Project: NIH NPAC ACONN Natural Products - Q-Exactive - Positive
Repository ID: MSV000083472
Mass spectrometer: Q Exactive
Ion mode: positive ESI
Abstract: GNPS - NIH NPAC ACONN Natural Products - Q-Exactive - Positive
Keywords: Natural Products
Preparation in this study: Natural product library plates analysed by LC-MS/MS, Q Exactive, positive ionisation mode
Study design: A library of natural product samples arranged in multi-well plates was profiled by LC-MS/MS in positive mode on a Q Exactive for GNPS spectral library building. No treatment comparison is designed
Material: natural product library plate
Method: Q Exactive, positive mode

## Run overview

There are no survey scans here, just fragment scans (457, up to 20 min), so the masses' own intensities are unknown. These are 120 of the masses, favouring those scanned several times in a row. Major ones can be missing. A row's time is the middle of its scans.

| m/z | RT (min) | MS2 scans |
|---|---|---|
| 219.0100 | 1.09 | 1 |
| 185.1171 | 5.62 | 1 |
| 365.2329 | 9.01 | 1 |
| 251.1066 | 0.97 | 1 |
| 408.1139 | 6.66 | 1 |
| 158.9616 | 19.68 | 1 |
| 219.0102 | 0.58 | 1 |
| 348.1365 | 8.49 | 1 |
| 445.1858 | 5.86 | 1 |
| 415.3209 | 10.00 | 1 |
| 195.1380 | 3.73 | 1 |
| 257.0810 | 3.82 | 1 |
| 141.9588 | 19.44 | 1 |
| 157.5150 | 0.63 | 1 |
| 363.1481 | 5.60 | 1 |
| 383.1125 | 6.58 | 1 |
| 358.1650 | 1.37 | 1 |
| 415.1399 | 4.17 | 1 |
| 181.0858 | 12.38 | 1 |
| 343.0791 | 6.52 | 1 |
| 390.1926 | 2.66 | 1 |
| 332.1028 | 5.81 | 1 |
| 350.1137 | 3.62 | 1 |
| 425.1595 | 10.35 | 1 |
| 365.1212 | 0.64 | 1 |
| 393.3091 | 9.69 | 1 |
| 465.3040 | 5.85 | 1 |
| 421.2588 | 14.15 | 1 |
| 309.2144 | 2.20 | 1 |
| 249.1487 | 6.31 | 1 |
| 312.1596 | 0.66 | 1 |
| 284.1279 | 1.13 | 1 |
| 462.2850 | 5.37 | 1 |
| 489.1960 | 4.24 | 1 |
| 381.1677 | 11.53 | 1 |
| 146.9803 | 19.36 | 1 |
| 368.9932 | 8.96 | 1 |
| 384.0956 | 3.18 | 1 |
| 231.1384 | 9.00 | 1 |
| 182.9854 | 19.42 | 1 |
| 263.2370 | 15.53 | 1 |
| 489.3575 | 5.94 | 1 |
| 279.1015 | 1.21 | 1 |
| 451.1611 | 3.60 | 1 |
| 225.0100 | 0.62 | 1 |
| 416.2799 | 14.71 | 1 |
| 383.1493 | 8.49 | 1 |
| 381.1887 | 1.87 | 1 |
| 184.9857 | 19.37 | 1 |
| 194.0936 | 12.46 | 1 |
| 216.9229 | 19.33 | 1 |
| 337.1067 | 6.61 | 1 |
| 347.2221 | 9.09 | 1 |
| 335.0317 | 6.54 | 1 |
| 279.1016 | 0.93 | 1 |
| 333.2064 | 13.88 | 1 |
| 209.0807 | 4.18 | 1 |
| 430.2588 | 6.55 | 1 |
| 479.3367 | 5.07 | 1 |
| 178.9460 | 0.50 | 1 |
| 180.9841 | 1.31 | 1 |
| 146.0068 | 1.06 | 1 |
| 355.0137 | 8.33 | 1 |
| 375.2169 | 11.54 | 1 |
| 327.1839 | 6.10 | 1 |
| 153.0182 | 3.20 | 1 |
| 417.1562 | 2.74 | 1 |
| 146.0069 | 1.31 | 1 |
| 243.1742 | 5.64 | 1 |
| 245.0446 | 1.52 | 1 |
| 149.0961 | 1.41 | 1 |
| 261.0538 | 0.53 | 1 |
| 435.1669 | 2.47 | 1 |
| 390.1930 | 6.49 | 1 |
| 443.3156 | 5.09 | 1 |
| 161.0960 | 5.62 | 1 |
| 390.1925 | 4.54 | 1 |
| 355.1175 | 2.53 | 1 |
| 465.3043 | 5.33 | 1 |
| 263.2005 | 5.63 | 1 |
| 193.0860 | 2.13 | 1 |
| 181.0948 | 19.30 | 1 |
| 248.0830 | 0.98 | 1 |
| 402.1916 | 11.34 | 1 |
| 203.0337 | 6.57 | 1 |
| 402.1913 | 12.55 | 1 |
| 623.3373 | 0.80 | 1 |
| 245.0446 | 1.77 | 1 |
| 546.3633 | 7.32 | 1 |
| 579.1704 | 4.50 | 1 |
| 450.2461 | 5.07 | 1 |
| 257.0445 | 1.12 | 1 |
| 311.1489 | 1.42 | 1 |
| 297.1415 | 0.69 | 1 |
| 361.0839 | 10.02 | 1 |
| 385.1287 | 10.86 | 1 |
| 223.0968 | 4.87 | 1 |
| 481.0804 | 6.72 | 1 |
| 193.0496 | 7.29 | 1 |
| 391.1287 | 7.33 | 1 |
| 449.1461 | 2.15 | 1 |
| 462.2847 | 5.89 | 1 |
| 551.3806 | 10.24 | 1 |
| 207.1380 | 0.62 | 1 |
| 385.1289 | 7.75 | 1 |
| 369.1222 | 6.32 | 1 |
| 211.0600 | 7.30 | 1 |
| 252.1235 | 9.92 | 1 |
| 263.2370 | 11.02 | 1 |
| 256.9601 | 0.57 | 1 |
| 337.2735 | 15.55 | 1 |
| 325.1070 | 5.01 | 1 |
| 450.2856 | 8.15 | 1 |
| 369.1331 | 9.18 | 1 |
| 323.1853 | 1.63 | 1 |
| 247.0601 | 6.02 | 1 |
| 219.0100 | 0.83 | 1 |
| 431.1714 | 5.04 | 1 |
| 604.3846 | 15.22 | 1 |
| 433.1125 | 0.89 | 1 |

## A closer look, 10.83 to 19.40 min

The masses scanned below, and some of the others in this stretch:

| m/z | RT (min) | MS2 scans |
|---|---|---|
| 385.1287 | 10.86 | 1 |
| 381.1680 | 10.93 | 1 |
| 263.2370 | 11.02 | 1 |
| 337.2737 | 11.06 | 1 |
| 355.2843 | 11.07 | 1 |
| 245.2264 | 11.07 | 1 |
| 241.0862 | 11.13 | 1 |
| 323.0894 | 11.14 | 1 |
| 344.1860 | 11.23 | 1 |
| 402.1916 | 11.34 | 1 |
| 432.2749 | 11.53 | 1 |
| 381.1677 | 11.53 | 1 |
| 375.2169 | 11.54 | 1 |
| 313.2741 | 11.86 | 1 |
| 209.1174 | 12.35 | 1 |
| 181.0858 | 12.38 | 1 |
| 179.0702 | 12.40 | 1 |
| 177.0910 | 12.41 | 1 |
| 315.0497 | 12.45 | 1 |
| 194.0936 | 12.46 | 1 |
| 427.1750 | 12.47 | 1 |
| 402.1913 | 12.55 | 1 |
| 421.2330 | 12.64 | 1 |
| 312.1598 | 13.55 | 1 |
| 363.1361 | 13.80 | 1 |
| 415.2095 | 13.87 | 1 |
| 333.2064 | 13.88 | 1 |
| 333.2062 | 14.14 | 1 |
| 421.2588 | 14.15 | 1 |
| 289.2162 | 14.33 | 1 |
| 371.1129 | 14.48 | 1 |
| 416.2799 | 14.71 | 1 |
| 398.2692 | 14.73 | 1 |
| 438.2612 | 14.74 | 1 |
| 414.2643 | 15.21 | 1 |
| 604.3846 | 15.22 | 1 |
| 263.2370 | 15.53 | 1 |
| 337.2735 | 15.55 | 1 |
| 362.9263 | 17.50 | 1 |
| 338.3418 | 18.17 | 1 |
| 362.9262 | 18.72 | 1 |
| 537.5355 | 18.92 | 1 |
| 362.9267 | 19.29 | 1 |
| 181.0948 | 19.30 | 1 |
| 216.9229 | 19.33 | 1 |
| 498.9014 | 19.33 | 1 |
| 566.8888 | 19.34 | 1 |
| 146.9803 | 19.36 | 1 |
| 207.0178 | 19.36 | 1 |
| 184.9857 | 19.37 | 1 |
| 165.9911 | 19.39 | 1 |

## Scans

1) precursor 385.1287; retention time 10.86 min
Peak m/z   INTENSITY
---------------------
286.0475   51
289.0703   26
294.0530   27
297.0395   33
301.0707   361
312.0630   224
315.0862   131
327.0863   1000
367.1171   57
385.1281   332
C21H20O7, [M+H]+: COc1c2c(c(O)c3c(=O)c4c(OC)cccc4oc13)C1CCCC(C)(O2)O1 or an isomer (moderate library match).
Peak formulas, by exact mass:
  385.1281 = C21H21O7+ precursor
  367.1171 = C21H19O6+ (H2O lost)
  327.0863 = C18H15O6+ (C3H6O lost)
  315.0862 = C17H15O6+ (C4H6O lost)
  312.0630 = C17H12O6+•
  301.0707 = C16H13O6+ (C5H8O lost)
  289.0703 = C15H13O6+ (C6H8O lost)

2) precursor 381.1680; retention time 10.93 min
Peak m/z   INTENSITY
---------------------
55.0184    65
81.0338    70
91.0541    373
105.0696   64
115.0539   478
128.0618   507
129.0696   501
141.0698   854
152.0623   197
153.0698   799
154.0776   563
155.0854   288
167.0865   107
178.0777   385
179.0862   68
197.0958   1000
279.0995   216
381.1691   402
C21H26NaO5+; most likely C21H26O5 as [M+Na]+. No structure assigned. Class: Fatty Acyls.
Peak formulas, by exact mass:
  381.1691 = C21H26NaO5+ precursor
  279.0995 = C16H16NaO3+
  197.0958 = C14H13O+
  179.0862 = C14H11+
  178.0777 = C14H10+•
  155.0854 = C12H11+
  154.0776 = C12H10+•
  153.0698 = C12H9+
  152.0623 = C12H8+•
  141.0698 = C11H9+
  129.0696 = C10H9+
  128.0618 = C10H8+•
  115.0539 = C9H7+
  105.0696 = C8H9+
  91.0541 = C7H7+
  81.0338 = C5H5O+
  55.0184 = C3H3O+

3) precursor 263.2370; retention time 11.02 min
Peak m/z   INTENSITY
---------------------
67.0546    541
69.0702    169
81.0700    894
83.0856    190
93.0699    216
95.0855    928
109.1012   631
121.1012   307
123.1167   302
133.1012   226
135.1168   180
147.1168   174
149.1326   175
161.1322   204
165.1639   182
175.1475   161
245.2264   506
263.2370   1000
The ion is C18H31O+.
Peak formulas, by exact mass:
  263.2370 = C18H31O+ precursor
  245.2264 = C18H29+ (H2O lost)
  175.1475 = C13H19+ (C5H12O lost)
  165.1639 = C12H21+ (C6H10O lost)
  161.1322 = C12H17+
  149.1326 = C11H17+
  147.1168 = C11H15+
  135.1168 = C10H15+
  133.1012 = C10H13+
  123.1167 = C9H15+
  121.1012 = C9H13+
  109.1012 = C8H13+
  95.0855 = C7H11+
  93.0699 = C7H9+
  83.0856 = C6H11+
  81.0700 = C6H9+
  69.0702 = C5H9+
  67.0546 = C5H7+

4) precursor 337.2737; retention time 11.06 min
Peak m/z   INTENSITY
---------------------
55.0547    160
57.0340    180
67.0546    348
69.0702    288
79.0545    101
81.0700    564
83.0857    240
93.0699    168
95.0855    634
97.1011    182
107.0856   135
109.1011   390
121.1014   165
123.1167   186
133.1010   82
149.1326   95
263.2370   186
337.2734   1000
The ion is C21H37O3+.
Peak formulas, by exact mass:
  337.2734 = C21H37O3+ precursor
  263.2370 = C18H31O+ (C3H6O2 lost)
  149.1326 = C11H17+
  133.1010 = C10H13+
  123.1167 = C9H15+
  121.1014 = C9H13+
  109.1011 = C8H13+
  107.0856 = C8H11+
  97.1011 = C7H13+
  95.0855 = C7H11+
  93.0699 = C7H9+
  83.0857 = C6H11+
  81.0700 = C6H9+
  79.0545 = C6H7+
  69.0702 = C5H9+
  67.0546 = C5H7+
  57.0340 = C3H5O+
  55.0547 = C4H7+

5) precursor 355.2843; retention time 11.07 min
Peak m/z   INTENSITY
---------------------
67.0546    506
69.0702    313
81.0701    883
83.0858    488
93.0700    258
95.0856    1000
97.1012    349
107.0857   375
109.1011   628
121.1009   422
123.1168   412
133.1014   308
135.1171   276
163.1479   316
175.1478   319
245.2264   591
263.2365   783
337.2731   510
C21H39O4+; most likely C21H38O4 as [M+H]+. No structure assigned.
Peak formulas, by exact mass:
  337.2731 = C21H37O3+ (H2O lost)
  263.2365 = C18H31O+ (C3H8O3 lost)
  245.2264 = C18H29+
  175.1478 = C13H19+
  163.1479 = C12H19+
  135.1171 = C10H15+
  133.1014 = C10H13+
  123.1168 = C9H15+
  121.1009 = C9H13+
  109.1011 = C8H13+
  107.0857 = C8H11+
  97.1012 = C7H13+
  95.0856 = C7H11+
  93.0700 = C7H9+
  83.0858 = C6H11+
  81.0701 = C6H9+
  69.0702 = C5H9+
  67.0546 = C5H7+

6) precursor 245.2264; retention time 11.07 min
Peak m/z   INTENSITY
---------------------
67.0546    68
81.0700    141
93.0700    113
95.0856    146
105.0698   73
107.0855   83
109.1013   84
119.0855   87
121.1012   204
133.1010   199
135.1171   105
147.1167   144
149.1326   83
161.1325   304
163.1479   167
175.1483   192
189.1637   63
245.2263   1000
The ion is C18H29+.
Peak formulas, by exact mass:
  245.2263 = C18H29+ precursor
  189.1637 = C14H21+ (C4H8 lost)
  175.1483 = C13H19+ (C5H10 lost)
  163.1479 = C12H19+ (C6H10 lost)
  161.1325 = C12H17+ (C6H12 lost)
  149.1326 = C11H17+ (C7H12 lost)
  147.1167 = C11H15+ (C7H14 lost)
  135.1171 = C10H15+
  133.1010 = C10H13+
  121.1012 = C9H13+
  119.0855 = C9H11+
  109.1013 = C8H13+
  107.0855 = C8H11+
  105.0698 = C8H9+
  95.0856 = C7H11+
  93.0700 = C7H9+
  81.0700 = C6H9+
  67.0546 = C5H7+

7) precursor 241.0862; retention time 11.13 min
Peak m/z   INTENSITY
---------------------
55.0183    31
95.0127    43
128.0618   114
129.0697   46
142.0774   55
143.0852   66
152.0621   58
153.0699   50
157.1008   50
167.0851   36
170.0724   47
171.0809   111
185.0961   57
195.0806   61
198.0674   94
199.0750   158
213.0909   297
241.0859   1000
The ion is C15H13O3+.
Peak formulas, by exact mass:
  241.0859 = C15H13O3+ precursor
  213.0909 = C14H13O2+ (CO lost)
  199.0750 = C13H11O2+ (C2H2O lost)
  198.0674 = C13H10O2+•
  195.0806 = C14H11O+ (CH2O2 lost)
  185.0961 = C13H13O+ (C2O2 lost)
  171.0809 = C12H11O+ (C3H2O2 lost)
  170.0724 = C12H10O+•
  167.0851 = C13H11+ (C2H2O3 lost)
  157.1008 = C12H13+ (C3O3 lost)
  153.0699 = C12H9+ (C3H4O3 lost)
  152.0621 = C12H8+•
  143.0852 = C11H11+ (C4H2O3 lost)
  142.0774 = C11H10+•
  129.0697 = C10H9+
  128.0618 = C10H8+•
  95.0127 = C5H3O2+
  55.0183 = C3H3O+

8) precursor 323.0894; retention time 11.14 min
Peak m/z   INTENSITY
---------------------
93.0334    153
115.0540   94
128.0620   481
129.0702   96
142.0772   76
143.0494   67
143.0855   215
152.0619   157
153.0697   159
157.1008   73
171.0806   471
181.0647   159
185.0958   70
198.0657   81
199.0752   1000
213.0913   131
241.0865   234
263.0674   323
Ion formula probably C17H16NaO5+.
Peak formulas, by exact mass:
  263.0674 = C15H12NaO3+ (C2H4O2 lost)
  241.0865 = C15H13O3+ (C2H3NaO2 lost)
  213.0913 = C14H13O2+
  199.0752 = C13H11O2+
  185.0958 = C13H13O+
  181.0647 = C13H9O+
  171.0806 = C12H11O+
  157.1008 = C12H13+
  153.0697 = C12H9+
  152.0619 = C12H8+•
  143.0855 = C11H11+
  143.0494 = C10H7O+
  129.0702 = C10H9+
  128.0620 = C10H8+•
  115.0540 = C9H7+
  93.0334 = C6H5O+

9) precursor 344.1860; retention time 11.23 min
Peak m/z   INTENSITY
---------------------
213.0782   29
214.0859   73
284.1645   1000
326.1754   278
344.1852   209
The ion is C20H26NO4+.
Peak formulas, by exact mass:
  344.1852 = C20H26NO4+ precursor
  326.1754 = C20H24NO3+ (H2O lost)
  284.1645 = C18H22NO2+ (C2H4O2 lost)
  214.0859 = C13H12NO2+

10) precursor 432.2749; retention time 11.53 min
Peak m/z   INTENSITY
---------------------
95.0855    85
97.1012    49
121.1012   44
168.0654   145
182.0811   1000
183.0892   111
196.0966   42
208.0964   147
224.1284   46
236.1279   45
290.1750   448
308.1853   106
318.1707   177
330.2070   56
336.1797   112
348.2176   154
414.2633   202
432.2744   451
C25H38NO5+; most likely C25H37NO5 as [M+H]+. No structure assigned.
Peak formulas, by exact mass:
  432.2744 = C25H38NO5+ precursor
  414.2633 = C25H36NO4+ (H2O lost)
  348.2176 = C20H30NO4+ (C5H8O lost)
  336.1797 = C18H26NO5+ (C7H12 lost)
  330.2070 = C20H28NO3+
  318.1707 = C18H24NO4+
  308.1853 = C17H26NO4+
  290.1750 = C17H24NO3+
  236.1279 = C13H18NO3+
  224.1284 = C12H18NO3+
  208.0964 = C11H14NO3+
  196.0966 = C10H14NO3+
  183.0892 = C9H13NO3+•
  182.0811 = C9H12NO3+
  168.0654 = C8H10NO3+
  121.1012 = C9H13+
  97.1012 = C7H13+
  95.0855 = C7H11+

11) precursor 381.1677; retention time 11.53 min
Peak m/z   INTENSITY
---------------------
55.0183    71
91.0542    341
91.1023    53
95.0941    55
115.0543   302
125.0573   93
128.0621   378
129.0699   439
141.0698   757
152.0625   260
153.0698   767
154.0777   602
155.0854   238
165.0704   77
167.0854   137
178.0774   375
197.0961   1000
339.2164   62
C21H26NaO5+; most likely C21H26O5 as [M+Na]+. No structure assigned. Class: Fatty Acyls.
Peak formulas, by exact mass:
  197.0961 = C14H13O+
  178.0774 = C14H10+•
  167.0854 = C13H11+
  165.0704 = C13H9+
  155.0854 = C12H11+
  154.0777 = C12H10+•
  153.0698 = C12H9+
  152.0625 = C12H8+•
  141.0698 = C11H9+
  129.0699 = C10H9+
  128.0621 = C10H8+•
  125.0573 = C5H10NaO2+
  115.0543 = C9H7+
  91.0542 = C7H7+
  55.0183 = C3H3O+

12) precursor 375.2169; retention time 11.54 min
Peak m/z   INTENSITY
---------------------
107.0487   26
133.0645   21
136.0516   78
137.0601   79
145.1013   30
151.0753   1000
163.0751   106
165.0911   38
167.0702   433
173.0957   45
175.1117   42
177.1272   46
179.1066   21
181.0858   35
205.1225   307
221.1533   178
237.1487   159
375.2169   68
The ion is C22H31O5+. Class: Dibenzylbutane lignans.
Peak formulas, by exact mass:
  375.2169 = C22H31O5+ precursor
  237.1487 = C14H21O3+
  221.1533 = C14H21O2+
  205.1225 = C13H17O2+
  177.1272 = C12H17O+
  175.1117 = C12H15O+
  173.0957 = C12H13O+
  167.0702 = C9H11O3+
  163.0751 = C10H11O2+
  151.0753 = C9H11O2+
  137.0601 = C8H9O2+

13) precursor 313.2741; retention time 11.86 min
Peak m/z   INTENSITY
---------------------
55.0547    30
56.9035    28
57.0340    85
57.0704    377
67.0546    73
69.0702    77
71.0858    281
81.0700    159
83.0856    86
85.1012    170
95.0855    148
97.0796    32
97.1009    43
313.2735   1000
The ion is C19H37O3+.
Peak formulas, by exact mass:
  313.2735 = C19H37O3+ precursor
  97.1009 = C7H13+
  95.0855 = C7H11+
  85.1012 = C6H13+
  83.0856 = C6H11+
  81.0700 = C6H9+
  71.0858 = C5H11+
  69.0702 = C5H9+
  67.0546 = C5H7+
  57.0704 = C4H9+
  57.0340 = C3H5O+
  55.0547 = C4H7+

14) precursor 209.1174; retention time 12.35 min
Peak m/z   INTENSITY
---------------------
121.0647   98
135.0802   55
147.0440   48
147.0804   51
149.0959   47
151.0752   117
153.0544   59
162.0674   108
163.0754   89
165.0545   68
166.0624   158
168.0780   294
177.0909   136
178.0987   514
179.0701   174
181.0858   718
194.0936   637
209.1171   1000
The ion is C12H17O3+.
Peak formulas, by exact mass:
  209.1171 = C12H17O3+ precursor
  194.0936 = C11H14O3+•
  181.0858 = C10H13O3+ (C2H4 lost)
  179.0701 = C10H11O3+ (C2H6 lost)
  178.0987 = C11H14O2+•
  177.0909 = C11H13O2+ (CH4O lost)
  168.0780 = C9H12O3+•
  166.0624 = C9H10O3+•
  165.0545 = C9H9O3+ (C3H8 lost)
  163.0754 = C10H11O2+ (C2H6O lost)
  162.0674 = C10H10O2+•
  153.0544 = C8H9O3+ (C4H8 lost)
  151.0752 = C9H11O2+ (C3H6O lost)
  149.0959 = C10H13O+ (C2H4O2 lost)
  147.0804 = C10H11O+ (C2H6O2 lost)
  147.0440 = C9H7O2+
  135.0802 = C9H11O+ (C3H6O2 lost)
  121.0647 = C8H9O+ (C4H8O2 lost)

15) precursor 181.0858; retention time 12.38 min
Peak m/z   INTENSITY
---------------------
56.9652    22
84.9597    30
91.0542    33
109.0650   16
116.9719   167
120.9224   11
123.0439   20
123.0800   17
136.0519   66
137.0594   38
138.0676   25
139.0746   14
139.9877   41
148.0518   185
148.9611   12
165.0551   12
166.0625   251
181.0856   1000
Ion formula probably C10H13O3+.
Peak formulas, by exact mass:
  181.0856 = C10H13O3+ precursor
  166.0625 = C9H10O3+•
  165.0551 = C9H9O3+ (CH4 lost)
  148.0518 = C9H8O2+•
  139.0746 = C8H11O2+ (C2H2O lost)
  137.0594 = C8H9O2+ (C2H4O lost)
  136.0519 = C8H8O2+•
  123.0800 = C8H11O+ (C2H2O2 lost)
  123.0439 = C7H7O2+ (C3H6O lost)
  109.0650 = C7H9O+ (C3H4O2 lost)
  91.0542 = C7H7+ (C3H6O3 lost)
Chance of each structure:
  3,4,5-Trimethoxybenzyl alcohol, COc1cc(CO)cc(OC)c1OC as [M+H-H2O]+ (0.15)
  2',6'-Dimethoxyacetophenone, COc1cccc(OC)c1C(C)=O as [M+H]+ (0.10)
  other (0.75)

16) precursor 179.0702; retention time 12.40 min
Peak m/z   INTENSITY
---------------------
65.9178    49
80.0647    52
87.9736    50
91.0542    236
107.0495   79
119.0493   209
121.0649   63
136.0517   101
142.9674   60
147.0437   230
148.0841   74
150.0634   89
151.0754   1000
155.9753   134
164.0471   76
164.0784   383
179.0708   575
The ion is C10H11O3+.
Peak formulas, by exact mass:
  179.0708 = C10H11O3+ precursor
  151.0754 = C9H11O2+ (CO lost)
  147.0437 = C9H7O2+ (CH4O lost)
  136.0517 = C8H8O2+•
  121.0649 = C8H9O+ (C2H2O2 lost)
  119.0493 = C8H7O+ (C2H4O2 lost)
  107.0495 = C7H7O+ (C3H4O2 lost)
  91.0542 = C7H7+ (C3H4O3 lost)

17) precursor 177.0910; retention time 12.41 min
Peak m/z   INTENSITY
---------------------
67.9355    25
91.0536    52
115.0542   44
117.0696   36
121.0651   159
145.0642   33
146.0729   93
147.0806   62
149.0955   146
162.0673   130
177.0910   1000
The ion is C11H13O2+.
Peak formulas, by exact mass:
  177.0910 = C11H13O2+ precursor
  162.0673 = C10H10O2+•
  149.0955 = C10H13O+ (CO lost)
  147.0806 = C10H11O+ (CH2O lost)
  146.0729 = C10H10O+•
  145.0642 = C10H9O+ (CH4O lost)
  121.0651 = C8H9O+ (C3H4O lost)
  117.0696 = C9H9+ (C2H4O2 lost)
  115.0542 = C9H7+ (C2H6O2 lost)
  91.0536 = C7H7+ (C4H6O2 lost)

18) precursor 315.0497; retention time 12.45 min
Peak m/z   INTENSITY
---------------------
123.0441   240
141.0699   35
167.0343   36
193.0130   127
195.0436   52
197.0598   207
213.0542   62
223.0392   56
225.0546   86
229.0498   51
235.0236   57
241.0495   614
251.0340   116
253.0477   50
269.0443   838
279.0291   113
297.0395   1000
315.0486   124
The ion is C16H11O7+.
Peak formulas, by exact mass:
  315.0486 = C16H11O7+ precursor
  297.0395 = C16H9O6+ (H2O lost)
  269.0443 = C15H9O5+ (CH2O2 lost)
  241.0495 = C14H9O4+ (C2H2O3 lost)
  235.0236 = C11H7O6+ (C5H4O lost)
  229.0498 = C13H9O4+ (C3H2O3 lost)
  225.0546 = C14H9O3+ (C2H2O4 lost)
  213.0542 = C13H9O3+
  197.0598 = C13H9O2+
  195.0436 = C13H7O2+
  193.0130 = C9H5O5+

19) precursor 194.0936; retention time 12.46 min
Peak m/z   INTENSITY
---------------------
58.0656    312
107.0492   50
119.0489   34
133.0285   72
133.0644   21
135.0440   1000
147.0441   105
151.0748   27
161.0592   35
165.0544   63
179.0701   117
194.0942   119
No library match. No formula scored well. Fragments with one fitting formula: 107.0492 C7H7O+, 58.0656 C3H8N+.

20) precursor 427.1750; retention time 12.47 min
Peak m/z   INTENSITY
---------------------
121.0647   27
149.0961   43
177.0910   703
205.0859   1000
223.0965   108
C24H27O7+; most likely C24H26O7 as [M+H]+. No structure assigned.
Peak formulas, by exact mass:
  223.0965 = C12H15O4+
  205.0859 = C12H13O3+
  177.0910 = C11H13O2+
  149.0961 = C10H13O+
Chance of each structure for C24H26O7 [M+H]+:
  Agonodepside B, CC=C(C)c1cc(O)c(C)c(O)c1C(=O)Oc1cc(C(C)=CC)c(C(=O)O)c(O)c1C (0.37)
  Aspergiside C, CC=C(C)c1cc(O)c(C)c(O)c1C(=O)Oc1cc2c(c(O)c1C)C(=O)OC2(C)CC (0.08)
  other (0.55)

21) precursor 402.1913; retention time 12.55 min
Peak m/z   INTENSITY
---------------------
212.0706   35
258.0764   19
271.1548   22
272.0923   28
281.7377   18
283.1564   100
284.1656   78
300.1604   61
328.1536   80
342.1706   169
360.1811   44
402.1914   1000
Ion formula probably C22H28NO6+.
Peak formulas, by exact mass:
  402.1914 = C22H28NO6+ precursor
  360.1811 = C20H26NO5+ (C2H2O lost)
  342.1706 = C20H24NO4+ (C2H4O2 lost)
  328.1536 = C19H22NO4+ (C3H6O2 lost)
  300.1604 = C18H22NO3+
  283.1564 = C18H21NO2+•
  272.0923 = C15H14NO4+
  271.1548 = C14H23O5+
  258.0764 = C14H12NO4+
  212.0706 = C13H10NO2+

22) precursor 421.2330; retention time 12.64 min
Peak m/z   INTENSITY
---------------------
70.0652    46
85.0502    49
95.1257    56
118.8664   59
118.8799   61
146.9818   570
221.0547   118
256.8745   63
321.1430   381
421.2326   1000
C18H39NaO7P+; most likely C18H39O7P as [M+Na]+. No structure assigned.
Peak formulas, by exact mass:
  421.2326 = C18H39NaO7P+ precursor
  321.1430 = C12H27NaO6P+
  221.0547 = C6H15NaO5P+
  146.9818 = C2H5NaO4P+
Chance of each structure for C18H39O7P [M+Na]+:
  Tri(butoxyethyl)phosphate, CCCCOCCOP(=O)(OCCOCCCC)OCCOCCCC (0.17)
  other (0.83)

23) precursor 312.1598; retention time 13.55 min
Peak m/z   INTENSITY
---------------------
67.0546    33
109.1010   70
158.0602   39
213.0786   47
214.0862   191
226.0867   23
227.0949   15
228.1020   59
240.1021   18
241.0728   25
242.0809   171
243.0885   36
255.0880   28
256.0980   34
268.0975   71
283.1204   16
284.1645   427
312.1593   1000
The ion is C19H22NO3+.
Peak formulas, by exact mass:
  312.1593 = C19H22NO3+ precursor
  284.1645 = C18H22NO2+ (CO lost)
  268.0975 = C16H14NO3+ (C3H8 lost)
  242.0809 = C14H12NO3+ (C5H10 lost)
  240.1021 = C15H14NO2+ (C4H8O lost)
  228.1020 = C14H14NO2+ (C5H8O lost)
  226.0867 = C14H12NO2+ (C5H10O lost)
  214.0862 = C13H12NO2+ (C6H10O lost)
  213.0786 = C13H11NO2+•
  158.0602 = C10H8NO+
  109.1010 = C8H13+
  67.0546 = C5H7+

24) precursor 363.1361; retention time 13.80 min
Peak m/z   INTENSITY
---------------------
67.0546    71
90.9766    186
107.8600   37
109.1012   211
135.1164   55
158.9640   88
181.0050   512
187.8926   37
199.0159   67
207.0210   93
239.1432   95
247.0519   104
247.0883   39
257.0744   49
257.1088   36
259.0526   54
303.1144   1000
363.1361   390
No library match. Tentative formulas, best first: C20H24ClO4+ 0.13. Losses from the precursor: C2H4O2 to 303.1144. Fragments with one fitting formula: 135.1164 C10H15+, 109.1012 C8H13+, 67.0546 C5H7+.

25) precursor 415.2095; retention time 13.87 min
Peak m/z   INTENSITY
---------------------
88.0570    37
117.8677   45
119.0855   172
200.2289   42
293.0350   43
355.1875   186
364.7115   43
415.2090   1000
C22H32NaO6+; most likely C22H32O6 as [M+Na]+. No structure assigned.
Peak formulas, by exact mass:
  415.2090 = C22H32NaO6+ precursor
  355.1875 = C20H28NaO4+ (C2H4O2 lost)
  119.0855 = C9H11+
Chance of each structure for C22H32O6 [M+Na]+:
  Isodomedin, C=C1C(=O)C23C(O)CC4C(C)(C)C(OC(C)=O)CC(O)C4(C)C2CCC1C3O (0.22)
  Uprolide E acetate, C=C1CCCC(C)C(OC(C)=O)C2OC(=O)C(=C)C2CC(O)C2(C)CCC1O2 (0.11)
  12,13-bisepieuprolide D acetate, C=C1CCCC(C)C(O)C2OC(=O)C(=C)C2CC(OC(C)=O)C2(C)CCC1O2 (0.08)
  other (0.59)

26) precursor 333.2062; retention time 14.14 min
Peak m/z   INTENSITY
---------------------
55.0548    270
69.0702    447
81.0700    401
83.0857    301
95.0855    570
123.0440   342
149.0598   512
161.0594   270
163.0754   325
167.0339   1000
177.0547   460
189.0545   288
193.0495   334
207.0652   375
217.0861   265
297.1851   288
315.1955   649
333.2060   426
The ion is C20H29O4+. Class: Benzene and substituted derivatives.
Peak formulas, by exact mass:
  333.2060 = C20H29O4+ precursor
  315.1955 = C20H27O3+ (H2O lost)
  297.1851 = C20H25O2+ (2 H2O lost)
  217.0861 = C13H13O3+
  207.0652 = C11H11O4+
  193.0495 = C10H9O4+
  189.0545 = C11H9O3+
  177.0547 = C10H9O3+
  167.0339 = C8H7O4+
  163.0754 = C10H11O2+
  161.0594 = C10H9O2+
  149.0598 = C9H9O2+
  123.0440 = C7H7O2+
  95.0855 = C7H11+
  83.0857 = C6H11+
  81.0700 = C6H9+
  69.0702 = C5H9+
  55.0548 = C4H7+

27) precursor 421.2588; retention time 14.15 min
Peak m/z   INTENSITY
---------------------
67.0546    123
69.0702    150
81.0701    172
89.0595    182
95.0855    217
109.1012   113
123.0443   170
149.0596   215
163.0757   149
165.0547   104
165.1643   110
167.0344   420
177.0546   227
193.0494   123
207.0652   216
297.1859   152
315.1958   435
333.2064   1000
Ion formula probably C24H37O6+.
Peak formulas, by exact mass:
  333.2064 = C20H29O4+ (C4H8O2 lost)
  315.1958 = C20H27O3+
  207.0652 = C11H11O4+
  193.0494 = C10H9O4+
  177.0546 = C10H9O3+
  167.0344 = C8H7O4+
  165.1643 = C12H21+
  165.0547 = C9H9O3+
  163.0757 = C10H11O2+
  149.0596 = C9H9O2+
  123.0443 = C7H7O2+
  109.1012 = C8H13+
  95.0855 = C7H11+
  81.0701 = C6H9+
  69.0702 = C5H9+
  67.0546 = C5H7+

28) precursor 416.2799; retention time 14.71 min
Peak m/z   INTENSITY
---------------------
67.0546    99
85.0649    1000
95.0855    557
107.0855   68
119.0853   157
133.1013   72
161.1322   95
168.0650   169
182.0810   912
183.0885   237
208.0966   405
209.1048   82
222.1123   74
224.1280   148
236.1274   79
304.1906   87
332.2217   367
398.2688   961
[M+H]+ of C25H37NO4; probably Piericidin-A1-CD, CC=C(C)C(O)C(C)C=C(C)C=CCC(C)=CCc1[nH]c(OC)c(OC)c(=O)c1C or a near isomer. Class: Prenol lipids.
Peak formulas, by exact mass:
  398.2688 = C25H36NO3+ (H2O lost)
  332.2217 = C20H30NO3+ (C5H8O lost)
  304.1906 = C18H26NO3+
  236.1274 = C13H18NO3+
  224.1280 = C12H18NO3+
  222.1123 = C12H16NO3+
  208.0966 = C11H14NO3+
  183.0885 = C9H13NO3+•
  182.0810 = C9H12NO3+
  168.0650 = C8H10NO3+
  161.1322 = C12H17+
  133.1013 = C10H13+
  119.0853 = C9H11+
  107.0855 = C8H11+
  95.0855 = C7H11+
  85.0649 = C5H9O+
  67.0546 = C5H7+
Chance of each structure for C25H37NO4 [M+H]+:
  Piericidin-A1-CD, CC=C(C)C(O)C(C)C=C(C)C=CCC(C)=CCc1[nH]c(OC)c(OC)c(=O)c1C (0.40)
  CC=C(C)C(O)C(C)C=CC(C)=CCC(C)=CCc1[nH]c(OC)c(OC)c(=O)c1C (0.08)
  COc1[nH]c(CC=C(C)CC=CC(C)=CC(C)C=C(C)C(C)O)c(C)c(=O)c1OC (0.06)
  CC=CC(OC)C(C)C=C(C)C=CCC(C)=CCc1[nH]c(OC)c(OC)c(=O)c1C (0.06)
  other (0.40)

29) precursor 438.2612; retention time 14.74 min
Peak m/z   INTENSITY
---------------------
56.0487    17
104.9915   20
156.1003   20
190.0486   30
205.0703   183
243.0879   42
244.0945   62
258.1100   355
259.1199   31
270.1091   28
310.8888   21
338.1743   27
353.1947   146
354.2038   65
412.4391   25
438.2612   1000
Comes out with scan 28, and the two masses fit one molecule, C25H37NO4, as [M+H]+ there and [M+Na]+ here. Likely Piericidin-A1-CD, CC=C(C)C(O)C(C)C=C(C)C=CCC(C)=CCc1[nH]c(OC)c(OC)c(=O)c1C (C25H37NO4, [M+Na]+).
Peak formulas, by exact mass:
  438.2612 = C25H37NNaO4+ precursor
  354.2038 = C20H29NNaO3+ (C5H8O lost)
  270.1091 = C14H17NNaO3+
  258.1100 = C13H17NNaO3+
  244.0945 = C12H15NNaO3+
  205.0703 = C9H12NNaO3+•
  156.1003 = C6H15NNaO2+
  56.0487 = C3H6N+
Chance of each structure for C25H37NO4 [M+Na]+:
  Piericidin-A1-CD, CC=C(C)C(O)C(C)C=C(C)C=CCC(C)=CCc1[nH]c(OC)c(OC)c(=O)c1C (0.71)
  CC=C(C)C(O)C(C)C=CC(C)=CCC(C)=CCc1[nH]c(OC)c(OC)c(=O)c1C (0.09)
  CC=CC(OC)C(C)C=C(C)C=CCC(C)=CCc1[nH]c(OC)c(OC)c(=O)c1C (0.05)
  other (0.15)

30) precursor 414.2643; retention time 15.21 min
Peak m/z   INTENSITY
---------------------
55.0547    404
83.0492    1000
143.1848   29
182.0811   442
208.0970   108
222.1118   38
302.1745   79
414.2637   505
[M+H]+ of C25H35NO4; best candidate, uncertain: 10-Ketone piericidin A, CC=C(C)C(=O)C(C)C=C(C)C=CCC(C)=CCc1[nH]c(OC)c(OC)c(=O)c1C. Class: Prenol lipids.
Peak formulas, by exact mass:
  414.2637 = C25H36NO4+ precursor
  302.1745 = C18H24NO3+
  208.0970 = C11H14NO3+
  182.0811 = C9H12NO3+
  83.0492 = C5H7O+
  55.0547 = C4H7+
Chance of each structure:
  10-Ketone piericidin A, CC=C(C)C(=O)C(C)C=C(C)C=CCC(C)=CCc1[nH]c(OC)c(OC)c(=O)c1C as [M+H]+ (0.53)
  Piericidin C1, COc1nc(CC=C(C)CC=CC(C)=CC(C)C(O)C2(C)OC2C)c(C)c(O)c1OC as [M+H-H2O]+ (0.05)
  other (0.42)

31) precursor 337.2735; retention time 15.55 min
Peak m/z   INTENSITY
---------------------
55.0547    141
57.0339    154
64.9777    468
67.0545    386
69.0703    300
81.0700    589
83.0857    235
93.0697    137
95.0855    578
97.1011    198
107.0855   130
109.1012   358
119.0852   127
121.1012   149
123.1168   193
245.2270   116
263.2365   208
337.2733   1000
Probably MG 18:2, C21H38O4, as [M+H-H2O]+.
Peak formulas, by exact mass:
  337.2733 = C21H37O3+ precursor
  263.2365 = C18H31O+ (C3H6O2 lost)
  245.2270 = C18H29+ (C3H8O3 lost)
  123.1168 = C9H15+
  121.1012 = C9H13+
  119.0852 = C9H11+
  109.1012 = C8H13+
  107.0855 = C8H11+
  97.1011 = C7H13+
  95.0855 = C7H11+
  93.0697 = C7H9+
  83.0857 = C6H11+
  81.0700 = C6H9+
  69.0703 = C5H9+
  67.0545 = C5H7+
  57.0339 = C3H5O+
  55.0547 = C4H7+

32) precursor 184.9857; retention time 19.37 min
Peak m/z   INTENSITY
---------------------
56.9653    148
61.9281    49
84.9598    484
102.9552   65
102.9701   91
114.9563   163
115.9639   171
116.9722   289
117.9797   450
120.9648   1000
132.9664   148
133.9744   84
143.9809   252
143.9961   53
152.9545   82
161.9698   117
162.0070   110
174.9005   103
Reads as inorganic or metal-containing ion.

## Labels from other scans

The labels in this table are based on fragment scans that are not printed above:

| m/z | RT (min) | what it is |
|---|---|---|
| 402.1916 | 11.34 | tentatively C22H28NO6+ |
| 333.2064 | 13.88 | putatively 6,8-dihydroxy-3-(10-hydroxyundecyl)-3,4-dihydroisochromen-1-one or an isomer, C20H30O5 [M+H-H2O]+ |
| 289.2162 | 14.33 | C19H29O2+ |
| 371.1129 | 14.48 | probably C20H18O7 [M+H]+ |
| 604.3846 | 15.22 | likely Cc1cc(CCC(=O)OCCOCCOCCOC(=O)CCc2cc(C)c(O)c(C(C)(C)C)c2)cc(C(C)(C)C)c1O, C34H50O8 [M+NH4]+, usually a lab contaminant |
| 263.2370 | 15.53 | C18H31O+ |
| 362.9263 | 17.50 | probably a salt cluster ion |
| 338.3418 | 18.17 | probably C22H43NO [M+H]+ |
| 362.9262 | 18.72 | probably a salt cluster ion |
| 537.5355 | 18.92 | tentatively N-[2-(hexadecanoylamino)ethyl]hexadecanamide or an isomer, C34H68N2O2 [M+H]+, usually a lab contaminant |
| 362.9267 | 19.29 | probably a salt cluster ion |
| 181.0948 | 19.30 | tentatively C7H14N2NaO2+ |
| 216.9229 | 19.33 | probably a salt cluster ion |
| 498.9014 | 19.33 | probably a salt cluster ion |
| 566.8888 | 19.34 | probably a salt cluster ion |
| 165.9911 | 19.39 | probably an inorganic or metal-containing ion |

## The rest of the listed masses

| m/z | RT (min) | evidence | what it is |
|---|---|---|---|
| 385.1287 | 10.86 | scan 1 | tentatively COc1c2c(c(O)c3c(=O)c4c(OC)cccc4oc13)C1CCCC(C)(O2)O1 or an isomer, C21H20O7 [M+H]+ |
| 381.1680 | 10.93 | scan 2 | probably C21H26O5 [M+Na]+ |
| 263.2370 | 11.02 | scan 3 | C18H31O+ |
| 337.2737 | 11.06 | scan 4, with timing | probably [M+H-H2O]+ of the molecule that gives 355.2843 (C21H38O4) |
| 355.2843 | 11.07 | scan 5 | probably C21H38O4 [M+H]+ |
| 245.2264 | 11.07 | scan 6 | C18H29+ |
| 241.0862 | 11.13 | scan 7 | C15H13O3+ |
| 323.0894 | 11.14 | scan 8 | tentatively C17H16NaO5+ |
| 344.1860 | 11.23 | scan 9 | C20H26NO4+ |
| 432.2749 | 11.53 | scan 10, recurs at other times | probably C25H37NO5 [M+H]+ (perhaps background, or a peak's tail) |
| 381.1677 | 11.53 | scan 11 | probably C21H26O5 [M+Na]+ |
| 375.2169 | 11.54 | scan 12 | C22H31O5+ |
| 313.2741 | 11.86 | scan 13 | C19H37O3+ |
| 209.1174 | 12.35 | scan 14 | C12H17O3+ |
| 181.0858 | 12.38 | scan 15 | tentatively C10H13O3+ |
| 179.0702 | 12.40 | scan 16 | C10H11O3+ |
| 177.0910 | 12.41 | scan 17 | C11H13O2+ |
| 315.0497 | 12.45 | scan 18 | C16H11O7+ |
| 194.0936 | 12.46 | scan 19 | unlabelled |
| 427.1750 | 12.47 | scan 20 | probably C24H26O7 [M+H]+ |
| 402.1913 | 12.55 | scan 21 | tentatively C22H28NO6+ |
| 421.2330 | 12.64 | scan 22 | probably C18H39O7P [M+Na]+ |
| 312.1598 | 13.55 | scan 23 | C19H22NO3+ |
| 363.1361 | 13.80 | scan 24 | unlabelled |
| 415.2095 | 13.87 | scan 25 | probably C22H32O6 [M+Na]+ |
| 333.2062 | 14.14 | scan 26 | C20H29O4+ |
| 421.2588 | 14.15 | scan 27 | tentatively C24H37O6+ |
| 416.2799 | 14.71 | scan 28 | likely Piericidin-A1-CD or an isomer, C25H37NO4 [M+H]+ |
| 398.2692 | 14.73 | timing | probably [M+H-H2O]+ of the molecule that gives 416.2799 (likely Piericidin-A1-CD or an isomer) |
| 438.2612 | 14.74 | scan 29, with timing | probably [M+Na]+ of the molecule that gives 416.2799 (likely Piericidin-A1-CD or an isomer) |
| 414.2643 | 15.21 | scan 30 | tentatively 10-Ketone piericidin A, C25H35NO4 [M+H]+ |
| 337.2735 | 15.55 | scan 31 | likely MG 18:2, C21H38O4 [M+H-H2O]+ |
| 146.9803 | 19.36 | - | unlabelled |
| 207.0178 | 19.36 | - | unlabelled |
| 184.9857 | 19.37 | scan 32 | probably an inorganic or metal-containing ion |

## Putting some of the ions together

- At 11.07 min, 2 masses probably come from one molecule, C21H38O4: 355.2843 [M+H]+ and 337.2737 [M+H-H2O]+.
- At 14.71 min, 3 masses probably come from one molecule, likely Piericidin-A1-CD or an isomer (C25H37NO4): 416.2799 [M+H]+, 438.2612 [M+Na]+ and 398.2692 [M+H-H2O]+.